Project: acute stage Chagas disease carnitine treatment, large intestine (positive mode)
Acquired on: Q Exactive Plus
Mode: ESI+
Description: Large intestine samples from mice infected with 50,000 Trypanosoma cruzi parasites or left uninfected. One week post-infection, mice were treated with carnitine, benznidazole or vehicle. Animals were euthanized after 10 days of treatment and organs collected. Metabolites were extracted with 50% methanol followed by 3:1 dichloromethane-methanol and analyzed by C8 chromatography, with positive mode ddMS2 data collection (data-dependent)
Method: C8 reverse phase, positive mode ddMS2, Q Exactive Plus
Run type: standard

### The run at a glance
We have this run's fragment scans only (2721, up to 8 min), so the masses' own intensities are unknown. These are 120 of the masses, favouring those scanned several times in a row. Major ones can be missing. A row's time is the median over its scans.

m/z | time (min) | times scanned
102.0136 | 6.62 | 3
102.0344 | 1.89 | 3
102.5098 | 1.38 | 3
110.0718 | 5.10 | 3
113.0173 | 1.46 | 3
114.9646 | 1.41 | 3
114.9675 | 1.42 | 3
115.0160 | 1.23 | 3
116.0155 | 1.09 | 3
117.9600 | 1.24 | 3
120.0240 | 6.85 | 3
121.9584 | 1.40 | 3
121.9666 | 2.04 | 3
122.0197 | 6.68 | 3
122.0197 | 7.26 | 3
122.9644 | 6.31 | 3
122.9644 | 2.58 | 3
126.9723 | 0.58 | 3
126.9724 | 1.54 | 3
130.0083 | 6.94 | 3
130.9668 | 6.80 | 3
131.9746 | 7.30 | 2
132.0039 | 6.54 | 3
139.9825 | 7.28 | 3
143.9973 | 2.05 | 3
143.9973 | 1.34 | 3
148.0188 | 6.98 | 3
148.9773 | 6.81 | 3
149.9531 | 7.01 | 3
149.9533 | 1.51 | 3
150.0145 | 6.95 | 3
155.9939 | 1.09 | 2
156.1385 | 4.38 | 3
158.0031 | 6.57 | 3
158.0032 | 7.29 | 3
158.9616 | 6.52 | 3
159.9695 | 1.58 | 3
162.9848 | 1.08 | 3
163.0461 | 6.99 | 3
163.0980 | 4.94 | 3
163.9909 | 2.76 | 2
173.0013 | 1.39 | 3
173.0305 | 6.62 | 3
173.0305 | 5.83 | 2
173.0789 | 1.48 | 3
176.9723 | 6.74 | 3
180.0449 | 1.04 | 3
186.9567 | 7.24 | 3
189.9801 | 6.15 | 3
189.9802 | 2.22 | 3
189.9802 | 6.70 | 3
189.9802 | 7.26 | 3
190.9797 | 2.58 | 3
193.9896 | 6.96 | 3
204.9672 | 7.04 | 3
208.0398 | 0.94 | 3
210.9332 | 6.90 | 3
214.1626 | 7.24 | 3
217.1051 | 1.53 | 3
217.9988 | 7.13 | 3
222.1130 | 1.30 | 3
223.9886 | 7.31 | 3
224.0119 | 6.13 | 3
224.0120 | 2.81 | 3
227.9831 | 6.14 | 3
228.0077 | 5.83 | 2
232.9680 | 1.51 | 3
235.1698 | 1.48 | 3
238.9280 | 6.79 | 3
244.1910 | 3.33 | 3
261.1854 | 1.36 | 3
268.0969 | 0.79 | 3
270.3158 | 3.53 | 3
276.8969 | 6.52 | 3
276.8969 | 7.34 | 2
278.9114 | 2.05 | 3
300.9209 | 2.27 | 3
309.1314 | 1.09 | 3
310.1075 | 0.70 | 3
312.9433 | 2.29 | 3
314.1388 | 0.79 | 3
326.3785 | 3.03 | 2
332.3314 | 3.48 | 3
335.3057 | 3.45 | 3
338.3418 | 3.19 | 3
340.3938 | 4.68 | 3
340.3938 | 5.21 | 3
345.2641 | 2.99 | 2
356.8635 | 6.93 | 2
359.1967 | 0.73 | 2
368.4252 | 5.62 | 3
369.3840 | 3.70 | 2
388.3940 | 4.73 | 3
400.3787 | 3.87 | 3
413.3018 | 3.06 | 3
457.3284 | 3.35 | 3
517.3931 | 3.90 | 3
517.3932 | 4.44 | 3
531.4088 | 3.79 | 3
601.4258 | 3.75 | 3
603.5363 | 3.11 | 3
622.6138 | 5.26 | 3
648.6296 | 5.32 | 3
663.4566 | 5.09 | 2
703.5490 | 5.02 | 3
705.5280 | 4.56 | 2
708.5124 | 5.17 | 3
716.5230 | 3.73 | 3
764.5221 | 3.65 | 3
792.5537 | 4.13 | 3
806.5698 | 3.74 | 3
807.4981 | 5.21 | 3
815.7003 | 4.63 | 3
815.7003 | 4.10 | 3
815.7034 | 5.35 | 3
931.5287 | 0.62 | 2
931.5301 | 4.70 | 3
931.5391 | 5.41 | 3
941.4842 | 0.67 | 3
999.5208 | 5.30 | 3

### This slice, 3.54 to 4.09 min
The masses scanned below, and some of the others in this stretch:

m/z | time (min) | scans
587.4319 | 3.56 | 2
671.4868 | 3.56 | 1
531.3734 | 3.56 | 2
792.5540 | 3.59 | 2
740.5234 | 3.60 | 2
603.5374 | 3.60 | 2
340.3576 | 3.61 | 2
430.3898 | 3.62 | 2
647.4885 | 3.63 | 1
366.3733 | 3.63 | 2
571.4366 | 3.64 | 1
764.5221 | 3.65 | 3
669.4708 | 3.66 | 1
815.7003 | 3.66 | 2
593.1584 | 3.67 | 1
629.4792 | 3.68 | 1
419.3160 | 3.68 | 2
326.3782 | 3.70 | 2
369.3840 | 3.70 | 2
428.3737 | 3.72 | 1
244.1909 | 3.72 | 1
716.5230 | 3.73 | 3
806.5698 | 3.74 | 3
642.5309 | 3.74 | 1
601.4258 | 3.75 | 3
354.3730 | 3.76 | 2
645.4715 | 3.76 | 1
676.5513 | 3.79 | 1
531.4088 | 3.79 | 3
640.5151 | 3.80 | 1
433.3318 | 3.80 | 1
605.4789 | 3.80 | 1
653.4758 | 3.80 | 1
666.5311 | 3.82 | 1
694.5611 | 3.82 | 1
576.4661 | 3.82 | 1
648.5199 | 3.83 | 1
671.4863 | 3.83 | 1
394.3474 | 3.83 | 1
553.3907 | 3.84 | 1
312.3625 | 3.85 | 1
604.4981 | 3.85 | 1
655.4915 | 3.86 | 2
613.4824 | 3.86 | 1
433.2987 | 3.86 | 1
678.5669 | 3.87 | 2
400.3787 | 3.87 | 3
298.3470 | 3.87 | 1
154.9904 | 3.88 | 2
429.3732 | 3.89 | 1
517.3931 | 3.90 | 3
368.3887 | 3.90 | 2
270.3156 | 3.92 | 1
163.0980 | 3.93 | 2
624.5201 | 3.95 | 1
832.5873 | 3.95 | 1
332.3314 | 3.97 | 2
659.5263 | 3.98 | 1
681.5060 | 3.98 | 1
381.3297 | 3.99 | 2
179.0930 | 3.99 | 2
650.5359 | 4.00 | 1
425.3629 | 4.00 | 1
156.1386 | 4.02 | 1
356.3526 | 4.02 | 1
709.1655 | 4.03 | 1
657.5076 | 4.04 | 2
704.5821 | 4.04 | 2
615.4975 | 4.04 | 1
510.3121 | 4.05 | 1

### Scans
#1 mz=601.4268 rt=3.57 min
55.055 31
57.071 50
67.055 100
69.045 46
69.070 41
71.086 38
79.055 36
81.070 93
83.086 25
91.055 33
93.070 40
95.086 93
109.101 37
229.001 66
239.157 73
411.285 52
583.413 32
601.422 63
Low-mass fragments fit 109.101 C8H13+, 95.086 C7H11+, 93.070 C7H9+, 91.055 C7H7+, 83.086 C6H11+, 81.070 C6H9+, 79.055 C6H7+, 71.086 C5H11+, 69.070 C5H9+, 69.045 C3H5N2+, 67.055 C5H7+, 57.071 C4H9+, 55.055 C4H7+. Commonly read as 91.055 (benzyl or tropylium), though other structures fit. No confident formula. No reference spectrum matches.

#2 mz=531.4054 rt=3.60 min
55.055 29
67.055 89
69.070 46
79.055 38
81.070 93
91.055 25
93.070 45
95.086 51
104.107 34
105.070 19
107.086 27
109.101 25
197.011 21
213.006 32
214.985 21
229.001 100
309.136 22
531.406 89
Composition C33H55O5+; not identified further. Estimated probability 0.99.
Assigned peaks:
- m/z 55.055 C4H7+
- m/z 67.055 C5H7+
- m/z 69.070 C5H9+
- m/z 79.055 C6H7+
- m/z 81.070 C6H9+
- m/z 91.055 C7H7+
- m/z 93.070 C7H9+
- m/z 95.086 C7H11+
- m/z 105.070 C8H9+
- m/z 107.086 C8H11+
- m/z 109.101 C8H13+
- m/z 531.406 C33H55O5+ precursor

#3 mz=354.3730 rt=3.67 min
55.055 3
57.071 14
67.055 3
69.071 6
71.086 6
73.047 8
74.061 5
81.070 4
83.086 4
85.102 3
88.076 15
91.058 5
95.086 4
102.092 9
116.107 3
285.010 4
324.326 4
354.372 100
Likely formula C23H47NO ([M+H]+, ion C23H48NO+). Estimated probability 0.82.
Possible structures for C23H47NO [M+H]+ (probability):
- tricosanamide, CCCCCCCCCCCCCCCCCCCCCCC(N)=O: 0.43
- something else: 0.57
Assigned peaks:
- m/z 55.055 C4H7+
- m/z 57.071 C4H9+
- m/z 67.055 C5H7+
- m/z 69.071 C5H9+
- m/z 71.086 C5H11+
- m/z 74.061 C3H8NO+
- m/z 81.070 C6H9+
- m/z 83.086 C6H11+
- m/z 85.102 C6H13+
- m/z 88.076 C4H10NO+
- m/z 95.086 C7H11+
- m/z 102.092 C5H12NO+
- m/z 116.107 C6H14NO+
- m/z 324.326 C21H42NO+ (loss of C2H6)
- m/z 354.372 C23H48NO+ precursor

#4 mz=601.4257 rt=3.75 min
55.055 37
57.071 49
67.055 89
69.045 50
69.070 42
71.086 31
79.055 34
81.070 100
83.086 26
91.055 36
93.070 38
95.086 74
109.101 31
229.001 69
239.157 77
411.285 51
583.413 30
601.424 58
Low-mass fragments fit 109.101 C8H13+, 95.086 C7H11+, 93.070 C7H9+, 91.055 C7H7+, 83.086 C6H11+, 81.070 C6H9+, 79.055 C6H7+, 71.086 C5H11+, 69.070 C5H9+, 69.045 C3H5N2+, 67.055 C5H7+, 57.071 C4H9+, 55.055 C4H7+. Commonly read as 91.055 (benzyl or tropylium), though other structures fit. Ranked ion formulas (unconfirmed): C32H61N2O6S+, score 0.12. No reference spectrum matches.

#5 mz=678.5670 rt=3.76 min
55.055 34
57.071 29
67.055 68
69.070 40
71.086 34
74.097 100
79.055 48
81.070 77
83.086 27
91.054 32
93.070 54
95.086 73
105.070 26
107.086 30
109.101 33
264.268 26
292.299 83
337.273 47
Best ion formula, uncertain: C41H76NO6+. Estimated probability 0.81.
Assigned peaks:
- m/z 55.055 C4H7+
- m/z 57.071 C4H9+
- m/z 67.055 C5H7+
- m/z 69.070 C5H9+
- m/z 71.086 C5H11+
- m/z 79.055 C6H7+
- m/z 81.070 C6H9+
- m/z 83.086 C6H11+
- m/z 91.054 C7H7+
- m/z 93.070 C7H9+
- m/z 95.086 C7H11+
- m/z 105.070 C8H9+
- m/z 107.086 C8H11+
- m/z 109.101 C8H13+
- m/z 264.268 C18H34N+
- m/z 292.299 C20H38N+
- m/z 337.273 C21H37O3+

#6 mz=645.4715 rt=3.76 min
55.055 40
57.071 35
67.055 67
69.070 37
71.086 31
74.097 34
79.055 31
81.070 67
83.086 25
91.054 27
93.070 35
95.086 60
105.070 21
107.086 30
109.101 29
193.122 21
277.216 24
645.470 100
Composition C39H65O7+; not identified further. Estimated probability 0.99.
Assigned peaks:
- m/z 55.055 C4H7+
- m/z 57.071 C4H9+
- m/z 67.055 C5H7+
- m/z 69.070 C5H9+
- m/z 71.086 C5H11+
- m/z 79.055 C6H7+
- m/z 81.070 C6H9+
- m/z 83.086 C6H11+
- m/z 91.054 C7H7+
- m/z 93.070 C7H9+
- m/z 95.086 C7H11+
- m/z 105.070 C8H9+
- m/z 107.086 C8H11+
- m/z 109.101 C8H13+
- m/z 193.122 C12H17O2+
- m/z 645.470 C39H65O7+ precursor

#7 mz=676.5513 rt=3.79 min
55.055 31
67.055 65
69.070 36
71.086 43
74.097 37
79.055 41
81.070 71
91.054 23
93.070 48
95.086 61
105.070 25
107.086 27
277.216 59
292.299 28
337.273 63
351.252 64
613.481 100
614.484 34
Low-mass fragments fit 107.086 C8H11+, 105.070 C8H9+, 95.086 C7H11+, 93.070 C7H9+, 91.054 C7H7+, 81.070 C6H9+, 79.055 C6H7+, 74.097 C4H12N+, 71.086 C5H11+, 69.070 C5H9+, 67.055 C5H7+, 55.055 C4H7+. Commonly read as 91.054 (benzyl or tropylium), though other structures fit. No confident formula. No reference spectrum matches.

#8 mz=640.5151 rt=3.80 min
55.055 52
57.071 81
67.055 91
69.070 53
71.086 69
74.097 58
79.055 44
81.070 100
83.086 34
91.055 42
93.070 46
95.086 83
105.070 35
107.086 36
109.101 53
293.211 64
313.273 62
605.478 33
Best ion formula, uncertain: C37H70NO7+. Estimated probability 0.76.
Assigned peaks:
- m/z 55.055 C4H7+
- m/z 57.071 C4H9+
- m/z 67.055 C5H7+
- m/z 69.070 C5H9+
- m/z 71.086 C5H11+
- m/z 79.055 C6H7+
- m/z 81.070 C6H9+
- m/z 83.086 C6H11+
- m/z 91.055 C7H7+
- m/z 93.070 C7H9+
- m/z 95.086 C7H11+
- m/z 105.070 C8H9+
- m/z 107.086 C8H11+
- m/z 109.101 C8H13+
- m/z 293.211 C18H29O3+
- m/z 313.273 C19H37O3+
- m/z 605.478 C37H65O6+ (loss of H2O + NH3)

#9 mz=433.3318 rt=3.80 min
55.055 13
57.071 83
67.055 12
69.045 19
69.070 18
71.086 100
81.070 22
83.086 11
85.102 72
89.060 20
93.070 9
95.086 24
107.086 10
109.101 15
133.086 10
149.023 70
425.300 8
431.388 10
Likely formula C27H44O4 ([M+H]+, ion C27H45O4+). Estimated probability 0.71.
Assigned peaks:
- m/z 55.055 C4H7+
- m/z 57.071 C4H9+
- m/z 67.055 C5H7+
- m/z 69.070 C5H9+
- m/z 71.086 C5H11+
- m/z 81.070 C6H9+
- m/z 83.086 C6H11+
- m/z 85.102 C6H13+
- m/z 93.070 C7H9+
- m/z 95.086 C7H11+
- m/z 107.086 C8H11+
- m/z 109.101 C8H13+
- m/z 149.023 C8H5O3+

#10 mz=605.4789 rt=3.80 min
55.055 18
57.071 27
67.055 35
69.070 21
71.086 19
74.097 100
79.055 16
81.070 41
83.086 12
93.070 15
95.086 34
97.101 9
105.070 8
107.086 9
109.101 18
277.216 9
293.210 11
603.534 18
Composition C37H65O6+; not identified further. Estimated probability 0.99.
Assigned peaks:
- m/z 55.055 C4H7+
- m/z 57.071 C4H9+
- m/z 67.055 C5H7+
- m/z 69.070 C5H9+
- m/z 71.086 C5H11+
- m/z 79.055 C6H7+
- m/z 81.070 C6H9+
- m/z 83.086 C6H11+
- m/z 93.070 C7H9+
- m/z 95.086 C7H11+
- m/z 97.101 C7H13+
- m/z 105.070 C8H9+
- m/z 107.086 C8H11+
- m/z 109.101 C8H13+
- m/z 277.216 C18H29O2+

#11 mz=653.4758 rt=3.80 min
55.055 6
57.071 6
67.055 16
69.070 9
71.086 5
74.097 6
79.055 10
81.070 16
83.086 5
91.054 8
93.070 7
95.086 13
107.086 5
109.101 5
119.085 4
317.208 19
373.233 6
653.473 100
Best ion formula, uncertain: C39H66NaO6+. Estimated probability 0.87. Likely class: Glycerolipids.
Assigned peaks:
- m/z 55.055 C4H7+
- m/z 57.071 C4H9+
- m/z 67.055 C5H7+
- m/z 69.070 C5H9+
- m/z 71.086 C5H11+
- m/z 79.055 C6H7+
- m/z 81.070 C6H9+
- m/z 83.086 C6H11+
- m/z 91.054 C7H7+
- m/z 93.070 C7H9+
- m/z 95.086 C7H11+
- m/z 107.086 C8H11+
- m/z 109.101 C8H13+
- m/z 119.085 C9H11+
- m/z 653.473 C39H66NaO6+ precursor

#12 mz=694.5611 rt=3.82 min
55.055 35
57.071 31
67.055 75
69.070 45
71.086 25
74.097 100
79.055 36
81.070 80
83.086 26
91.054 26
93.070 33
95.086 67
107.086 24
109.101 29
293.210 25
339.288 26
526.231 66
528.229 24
Low-mass fragments fit 109.101 C8H13+, 107.086 C8H11+, 95.086 C7H11+, 93.070 C7H9+, 91.054 C7H7+, 83.086 C6H11+, 81.070 C6H9+, 79.055 C6H7+, 74.097 C4H12N+, 71.086 C5H11+, 69.070 C5H9+, 67.055 C5H7+, 57.071 C4H9+, 55.055 C4H7+. Commonly read as 91.054 (benzyl or tropylium), though other structures fit. No confident formula. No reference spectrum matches.

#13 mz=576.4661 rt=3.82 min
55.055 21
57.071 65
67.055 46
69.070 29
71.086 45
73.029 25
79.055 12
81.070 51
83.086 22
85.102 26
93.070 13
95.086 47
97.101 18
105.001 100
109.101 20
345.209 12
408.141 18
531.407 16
Likely formula C32H62O5S ([M+NH4]+, ion C32H66NO5S+). Estimated probability 0.77.
Assigned peaks:
- m/z 55.055 C4H7+
- m/z 57.071 C4H9+
- m/z 67.055 C5H7+
- m/z 69.070 C5H9+
- m/z 71.086 C5H11+
- m/z 73.029 C3H5O2+
- m/z 79.055 C6H7+
- m/z 81.070 C6H9+
- m/z 83.086 C6H11+
- m/z 85.102 C6H13+
- m/z 93.070 C7H9+
- m/z 95.086 C7H11+
- m/z 97.101 C7H13+
- m/z 105.001 C3H5O2S+
- m/z 109.101 C8H13+
- m/z 531.407 C30H59O5S+ (loss of C2H7N)

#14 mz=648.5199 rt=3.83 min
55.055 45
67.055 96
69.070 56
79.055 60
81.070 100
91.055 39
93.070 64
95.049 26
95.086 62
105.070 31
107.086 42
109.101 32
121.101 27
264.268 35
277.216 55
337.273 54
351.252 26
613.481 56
Best ion formula, uncertain: C39H70NO6+.
Assigned peaks:
- m/z 55.055 C4H7+
- m/z 67.055 C5H7+
- m/z 69.070 C5H9+
- m/z 79.055 C6H7+
- m/z 81.070 C6H9+
- m/z 91.055 C7H7+
- m/z 93.070 C7H9+
- m/z 95.049 C6H7O+
- m/z 95.086 C7H11+
- m/z 105.070 C8H9+
- m/z 107.086 C8H11+
- m/z 109.101 C8H13+
- m/z 121.101 C9H13+
- m/z 277.216 C18H29O2+
- m/z 351.252 C21H35O4+
- m/z 613.481 C39H65O5+ (loss of H2O + NH3)

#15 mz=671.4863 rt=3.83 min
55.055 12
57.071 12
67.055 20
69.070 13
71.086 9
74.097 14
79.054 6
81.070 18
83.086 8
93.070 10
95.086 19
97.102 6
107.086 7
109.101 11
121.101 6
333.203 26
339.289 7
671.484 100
Best ion formula, uncertain: C39H68NaO7+. This ion alone may not settle the call. Estimated probability 0.78.
Assigned peaks:
- m/z 55.055 C4H7+
- m/z 57.071 C4H9+
- m/z 67.055 C5H7+
- m/z 69.070 C5H9+
- m/z 71.086 C5H11+
- m/z 79.054 C6H7+
- m/z 81.070 C6H9+
- m/z 83.086 C6H11+
- m/z 93.070 C7H9+
- m/z 95.086 C7H11+
- m/z 97.102 C7H13+
- m/z 107.086 C8H11+
- m/z 109.101 C8H13+
- m/z 121.101 C9H13+
- m/z 671.484 C39H68NaO7+ precursor

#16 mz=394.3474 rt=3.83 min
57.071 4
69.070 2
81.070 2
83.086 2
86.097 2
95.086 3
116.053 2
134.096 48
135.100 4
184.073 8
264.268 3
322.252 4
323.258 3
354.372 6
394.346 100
[M+H]+ of C28H43N, probably DODPA, CC(C)(C)CC(C)(C)c1ccc(Nc2ccc(C(C)(C)CC(C)(C)C)cc2)cc1. Estimated probability 0.76. Likely class: Benzene and substituted derivatives.
Possible structures for C28H43N [M+H]+ (probability):
- DODPA, CC(C)(C)CC(C)(C)c1ccc(Nc2ccc(C(C)(C)CC(C)(C)C)cc2)cc1: 0.76
- something else: 0.24
Assigned peaks:
- m/z 57.071 C4H9+
- m/z 69.070 C5H9+
- m/z 81.070 C6H9+
- m/z 83.086 C6H11+
- m/z 86.097 C5H12N+
- m/z 95.086 C7H11+
- m/z 134.096 C9H12N+
- m/z 394.346 C28H44N+ precursor

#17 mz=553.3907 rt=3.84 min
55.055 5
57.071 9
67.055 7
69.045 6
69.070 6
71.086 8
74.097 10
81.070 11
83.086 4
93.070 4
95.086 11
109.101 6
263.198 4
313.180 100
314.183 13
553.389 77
Best ion formula, uncertain: C30H58NaO5S+. A better scan would help confirm this.

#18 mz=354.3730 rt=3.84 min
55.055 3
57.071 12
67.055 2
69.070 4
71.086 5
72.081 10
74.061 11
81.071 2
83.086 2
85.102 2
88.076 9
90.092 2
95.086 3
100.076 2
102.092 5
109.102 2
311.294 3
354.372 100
Likely formula C23H47NO ([M+H]+, ion C23H48NO+). Estimated probability 0.82.
Possible structures for C23H47NO [M+H]+ (probability):
- tricosanamide, CCCCCCCCCCCCCCCCCCCCCCC(N)=O: 0.38
- something else: 0.62
Assigned peaks:
- m/z 55.055 C4H7+
- m/z 57.071 C4H9+
- m/z 67.055 C5H7+
- m/z 69.070 C5H9+
- m/z 71.086 C5H11+
- m/z 72.081 C4H10N+
- m/z 74.061 C3H8NO+
- m/z 81.071 C6H9+
- m/z 83.086 C6H11+
- m/z 85.102 C6H13+
- m/z 88.076 C4H10NO+
- m/z 90.092 C4H12NO+
- m/z 95.086 C7H11+
- m/z 100.076 C5H10NO+
- m/z 102.092 C5H12NO+
- m/z 109.102 C8H13+
- m/z 354.372 C23H48NO+ precursor

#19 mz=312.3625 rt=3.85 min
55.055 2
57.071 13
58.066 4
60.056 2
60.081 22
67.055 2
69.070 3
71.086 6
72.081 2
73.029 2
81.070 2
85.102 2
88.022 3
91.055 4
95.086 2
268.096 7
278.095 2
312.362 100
Composition C21H46N+; not identified further. Estimated probability 0.99.
Possible structures for C21H46N [M]+ (probability):
- trimethyl(octadecyl)azanium, CCCCCCCCCCCCCCCCCC[N+](C)(C)C: 0.33
- something else: 0.67
Assigned peaks:
- m/z 55.055 C4H7+
- m/z 57.071 C4H9+
- m/z 58.066 C3H8N+
- m/z 60.081 C3H10N+
- m/z 69.070 C5H9+
- m/z 71.086 C5H11+
- m/z 72.081 C4H10N+
- m/z 85.102 C6H13+
- m/z 312.362 C21H46N+ precursor

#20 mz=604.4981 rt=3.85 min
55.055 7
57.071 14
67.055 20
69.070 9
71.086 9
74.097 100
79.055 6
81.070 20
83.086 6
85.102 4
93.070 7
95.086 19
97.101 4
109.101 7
Ranked ion formulas (unconfirmed): C34H70NO5S+, score 0.83. Under C34H70NO5S+: assigned ions: 109.101 C8H13+, 97.101 C7H13+, 95.086 C7H11+, 93.070 C7H9+, 85.102 C6H13+, 83.086 C6H11+, 81.070 C6H9+, 79.055 C6H7+, 71.086 C5H11+, 69.070 C5H9+, 67.055 C5H7+, 57.071 C4H9+, 55.055 C4H7+. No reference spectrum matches.

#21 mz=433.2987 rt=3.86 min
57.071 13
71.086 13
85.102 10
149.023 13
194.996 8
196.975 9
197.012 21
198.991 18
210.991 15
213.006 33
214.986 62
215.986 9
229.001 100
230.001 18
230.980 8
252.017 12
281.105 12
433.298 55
Low-mass fragments fit 85.102 C6H13+, 71.086 C5H11+, 57.071 C4H9+. No confident formula. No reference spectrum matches.

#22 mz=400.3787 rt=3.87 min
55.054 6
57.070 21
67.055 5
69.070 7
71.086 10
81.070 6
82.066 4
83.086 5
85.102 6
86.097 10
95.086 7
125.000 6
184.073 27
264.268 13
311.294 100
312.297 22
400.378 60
Likely formula C24H50NO3 ([M]+, ion C24H50NO3+). Estimated probability 0.85.
Possible structures for C24H50NO3 [M]+ (probability):
- 2-hydroxyethyl-dimethyl-(2-octadecanoyloxyethyl)azanium, CCCCCCCCCCCCCCCCCC(=O)OCC[N+](C)(C)CCO: 0.47
- something else: 0.53
Assigned peaks:
- m/z 55.054 C4H7+
- m/z 57.070 C4H9+
- m/z 67.055 C5H7+
- m/z 69.070 C5H9+
- m/z 71.086 C5H11+
- m/z 81.070 C6H9+
- m/z 82.066 C5H8N+
- m/z 83.086 C6H11+
- m/z 85.102 C6H13+
- m/z 86.097 C5H12N+
- m/z 95.086 C7H11+
- m/z 311.294 C20H39O2+ (loss of C4H11NO)
- m/z 400.378 C24H50NO3+ precursor

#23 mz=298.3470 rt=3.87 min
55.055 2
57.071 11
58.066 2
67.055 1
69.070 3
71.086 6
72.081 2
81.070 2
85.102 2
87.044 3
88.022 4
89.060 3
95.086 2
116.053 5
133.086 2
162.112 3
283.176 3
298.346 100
Best ion formula, uncertain: C20H44N+. This spectrum alone may not be enough to confirm it.

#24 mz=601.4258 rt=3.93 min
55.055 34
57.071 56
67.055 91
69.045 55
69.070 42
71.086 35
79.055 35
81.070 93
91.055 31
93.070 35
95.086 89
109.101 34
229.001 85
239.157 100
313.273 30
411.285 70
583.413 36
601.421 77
Low-mass fragments fit 109.101 C8H13+, 95.086 C7H11+, 93.070 C7H9+, 91.055 C7H7+, 81.070 C6H9+, 79.055 C6H7+, 71.086 C5H11+, 69.070 C5H9+, 69.045 C3H5N2+, 67.055 C5H7+, 57.071 C4H9+, 55.055 C4H7+. Commonly read as 91.055 (benzyl or tropylium), though other structures fit. No confident formula. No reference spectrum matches.

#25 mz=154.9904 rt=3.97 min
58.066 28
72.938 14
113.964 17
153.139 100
No confident formula. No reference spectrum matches.

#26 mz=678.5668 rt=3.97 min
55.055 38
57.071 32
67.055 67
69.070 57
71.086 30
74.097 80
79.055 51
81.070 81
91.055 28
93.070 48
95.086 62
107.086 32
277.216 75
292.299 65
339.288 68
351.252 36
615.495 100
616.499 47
Best ion formula, uncertain: C41H76NO6+. Estimated probability 0.78.
Assigned peaks:
- m/z 55.055 C4H7+
- m/z 57.071 C4H9+
- m/z 67.055 C5H7+
- m/z 69.070 C5H9+
- m/z 71.086 C5H11+
- m/z 79.055 C6H7+
- m/z 81.070 C6H9+
- m/z 91.055 C7H7+
- m/z 93.070 C7H9+
- m/z 95.086 C7H11+
- m/z 107.086 C8H11+
- m/z 277.216 C18H29O2+
- m/z 292.299 C20H38N+

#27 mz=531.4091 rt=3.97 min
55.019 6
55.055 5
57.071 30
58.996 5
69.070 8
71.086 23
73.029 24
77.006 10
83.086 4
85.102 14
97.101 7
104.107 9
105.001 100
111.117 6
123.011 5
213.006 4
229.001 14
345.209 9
Likely CCCCCCCCCCCCOC(=O)CCSCCC(=O)OCCCCCCC(O)CCCCC or a close isomer (C30H58O5S, [M+H]+). Estimated probability 0.85. Likely class: Carboxylic acids and derivatives.
Assigned peaks:
- m/z 55.019 C3H3O+
- m/z 55.055 C4H7+
- m/z 57.071 C4H9+
- m/z 58.996 C2H3S+
- m/z 69.070 C5H9+
- m/z 71.086 C5H11+
- m/z 73.029 C3H5O2+
- m/z 77.006 C2H5OS+
- m/z 83.086 C6H11+
- m/z 85.102 C6H13+
- m/z 97.101 C7H13+
- m/z 105.001 C3H5O2S+
- m/z 111.117 C8H15+
- m/z 123.011 C3H7O3S+
- m/z 345.209 C18H33O4S+

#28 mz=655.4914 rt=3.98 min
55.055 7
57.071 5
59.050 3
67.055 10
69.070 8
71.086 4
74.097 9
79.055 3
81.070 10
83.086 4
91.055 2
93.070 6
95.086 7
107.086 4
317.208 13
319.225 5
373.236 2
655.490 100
Composition C39H68NaO6+; not identified further. Estimated probability 0.92. Likely class: Glycerolipids.
Assigned peaks:
- m/z 55.055 C4H7+
- m/z 57.071 C4H9+
- m/z 59.050 C3H7O+
- m/z 67.055 C5H7+
- m/z 69.070 C5H9+
- m/z 71.086 C5H11+
- m/z 79.055 C6H7+
- m/z 81.070 C6H9+
- m/z 83.086 C6H11+
- m/z 91.055 C7H7+
- m/z 93.070 C7H9+
- m/z 95.086 C7H11+
- m/z 107.086 C8H11+
- m/z 319.225 C18H32NaO3+
- m/z 373.236 C21H34NaO4+
- m/z 655.490 C39H68NaO6+ precursor

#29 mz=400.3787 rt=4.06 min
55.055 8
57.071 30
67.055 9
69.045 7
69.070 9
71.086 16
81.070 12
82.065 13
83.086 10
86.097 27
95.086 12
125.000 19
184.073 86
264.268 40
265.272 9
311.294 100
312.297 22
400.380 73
Low-mass fragments fit 95.086 C7H11+, 86.097 C5H12N+, 83.086 C6H11+, 82.065 C5H8N+, 81.070 C6H9+, 71.086 C5H11+, 69.070 C5H9+, 69.045 C3H5N2+, 67.055 C5H7+, 57.071 C4H9+, 55.055 C4H7+. No confident formula. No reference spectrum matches.

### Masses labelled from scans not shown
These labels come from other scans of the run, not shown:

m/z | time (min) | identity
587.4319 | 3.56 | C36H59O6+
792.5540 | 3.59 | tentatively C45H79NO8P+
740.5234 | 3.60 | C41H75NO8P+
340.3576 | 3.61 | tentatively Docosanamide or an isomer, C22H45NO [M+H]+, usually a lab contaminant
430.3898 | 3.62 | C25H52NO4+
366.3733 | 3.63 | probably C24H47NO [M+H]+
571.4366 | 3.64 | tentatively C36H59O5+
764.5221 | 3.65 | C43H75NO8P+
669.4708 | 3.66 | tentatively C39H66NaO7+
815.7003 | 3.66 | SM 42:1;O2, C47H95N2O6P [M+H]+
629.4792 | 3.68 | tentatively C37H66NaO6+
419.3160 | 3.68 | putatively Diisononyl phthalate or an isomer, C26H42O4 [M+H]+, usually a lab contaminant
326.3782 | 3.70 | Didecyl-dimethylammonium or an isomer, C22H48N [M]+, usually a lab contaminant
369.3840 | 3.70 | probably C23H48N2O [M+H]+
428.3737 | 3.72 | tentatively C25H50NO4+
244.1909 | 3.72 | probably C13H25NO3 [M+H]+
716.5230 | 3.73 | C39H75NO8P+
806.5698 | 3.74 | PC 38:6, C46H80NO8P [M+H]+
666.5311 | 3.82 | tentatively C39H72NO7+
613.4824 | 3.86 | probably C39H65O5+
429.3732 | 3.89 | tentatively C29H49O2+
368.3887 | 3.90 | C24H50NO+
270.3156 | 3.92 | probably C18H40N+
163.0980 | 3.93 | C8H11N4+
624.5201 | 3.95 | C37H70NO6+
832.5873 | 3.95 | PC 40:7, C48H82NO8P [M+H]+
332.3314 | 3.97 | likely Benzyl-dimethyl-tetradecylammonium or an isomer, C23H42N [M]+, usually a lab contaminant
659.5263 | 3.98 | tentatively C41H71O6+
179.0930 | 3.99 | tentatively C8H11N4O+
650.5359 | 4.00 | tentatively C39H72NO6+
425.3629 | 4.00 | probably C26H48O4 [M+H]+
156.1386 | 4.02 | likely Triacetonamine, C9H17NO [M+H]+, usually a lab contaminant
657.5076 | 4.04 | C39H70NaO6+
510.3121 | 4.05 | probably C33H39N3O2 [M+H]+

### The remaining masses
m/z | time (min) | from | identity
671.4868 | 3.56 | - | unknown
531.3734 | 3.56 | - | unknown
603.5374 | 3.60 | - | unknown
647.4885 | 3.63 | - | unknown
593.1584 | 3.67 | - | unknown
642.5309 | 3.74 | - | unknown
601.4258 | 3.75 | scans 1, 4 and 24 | unknown
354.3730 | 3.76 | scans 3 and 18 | probably C23H47NO [M+H]+
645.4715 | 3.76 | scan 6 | C39H65O7+
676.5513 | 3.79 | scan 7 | unknown
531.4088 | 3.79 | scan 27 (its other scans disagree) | likely CCCCCCCCCCCCOC(=O)CCSCCC(=O)OCCCCCCC(O)CCCCC or an isomer, C30H58O5S [M+H]+, usually a lab contaminant
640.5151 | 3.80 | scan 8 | tentatively C37H70NO7+
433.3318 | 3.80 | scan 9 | probably C27H44O4 [M+H]+
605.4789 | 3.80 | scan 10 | C37H65O6+
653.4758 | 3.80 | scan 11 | tentatively C39H66NaO6+
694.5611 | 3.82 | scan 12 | unknown
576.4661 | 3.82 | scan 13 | probably C32H62O5S [M+NH4]+
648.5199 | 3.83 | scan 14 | tentatively C39H70NO6+
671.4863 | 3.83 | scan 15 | tentatively C39H68NaO7+
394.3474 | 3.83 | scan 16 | likely DODPA, C28H43N [M+H]+, usually a lab contaminant
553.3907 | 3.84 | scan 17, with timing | probably [M+Na]+ of the molecule that gives 531.4088 (likely CCCCCCCCCCCCOC(=O)CCSCCC(=O)OCCCCCCC(O)CCCCC or an isomer), usually a lab contaminant
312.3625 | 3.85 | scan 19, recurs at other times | C21H46N+ (perhaps background, or a peak's tail)
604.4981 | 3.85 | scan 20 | unknown
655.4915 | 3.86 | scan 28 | C39H68NaO6+
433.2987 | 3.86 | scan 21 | unknown
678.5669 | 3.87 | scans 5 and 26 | tentatively C41H76NO6+
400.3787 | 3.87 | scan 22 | probably C24H50NO3 [M]+
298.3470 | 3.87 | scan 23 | tentatively C20H44N+
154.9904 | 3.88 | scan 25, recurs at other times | unknown (perhaps background, or a peak's tail)
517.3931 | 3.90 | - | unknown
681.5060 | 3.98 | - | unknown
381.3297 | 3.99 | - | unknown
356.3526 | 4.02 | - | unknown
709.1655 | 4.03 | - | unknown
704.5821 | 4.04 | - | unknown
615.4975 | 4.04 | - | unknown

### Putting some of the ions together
- At 3.79 min, 2 masses probably come from one molecule, likely CCCCCCCCCCCCOC(=O)CCSCCC(=O)OCCCCCCC(O)CCCCC or an isomer (C30H58O5S), usually a lab contaminant: 531.4088 [M+H]+ and 553.3907 [M+Na]+.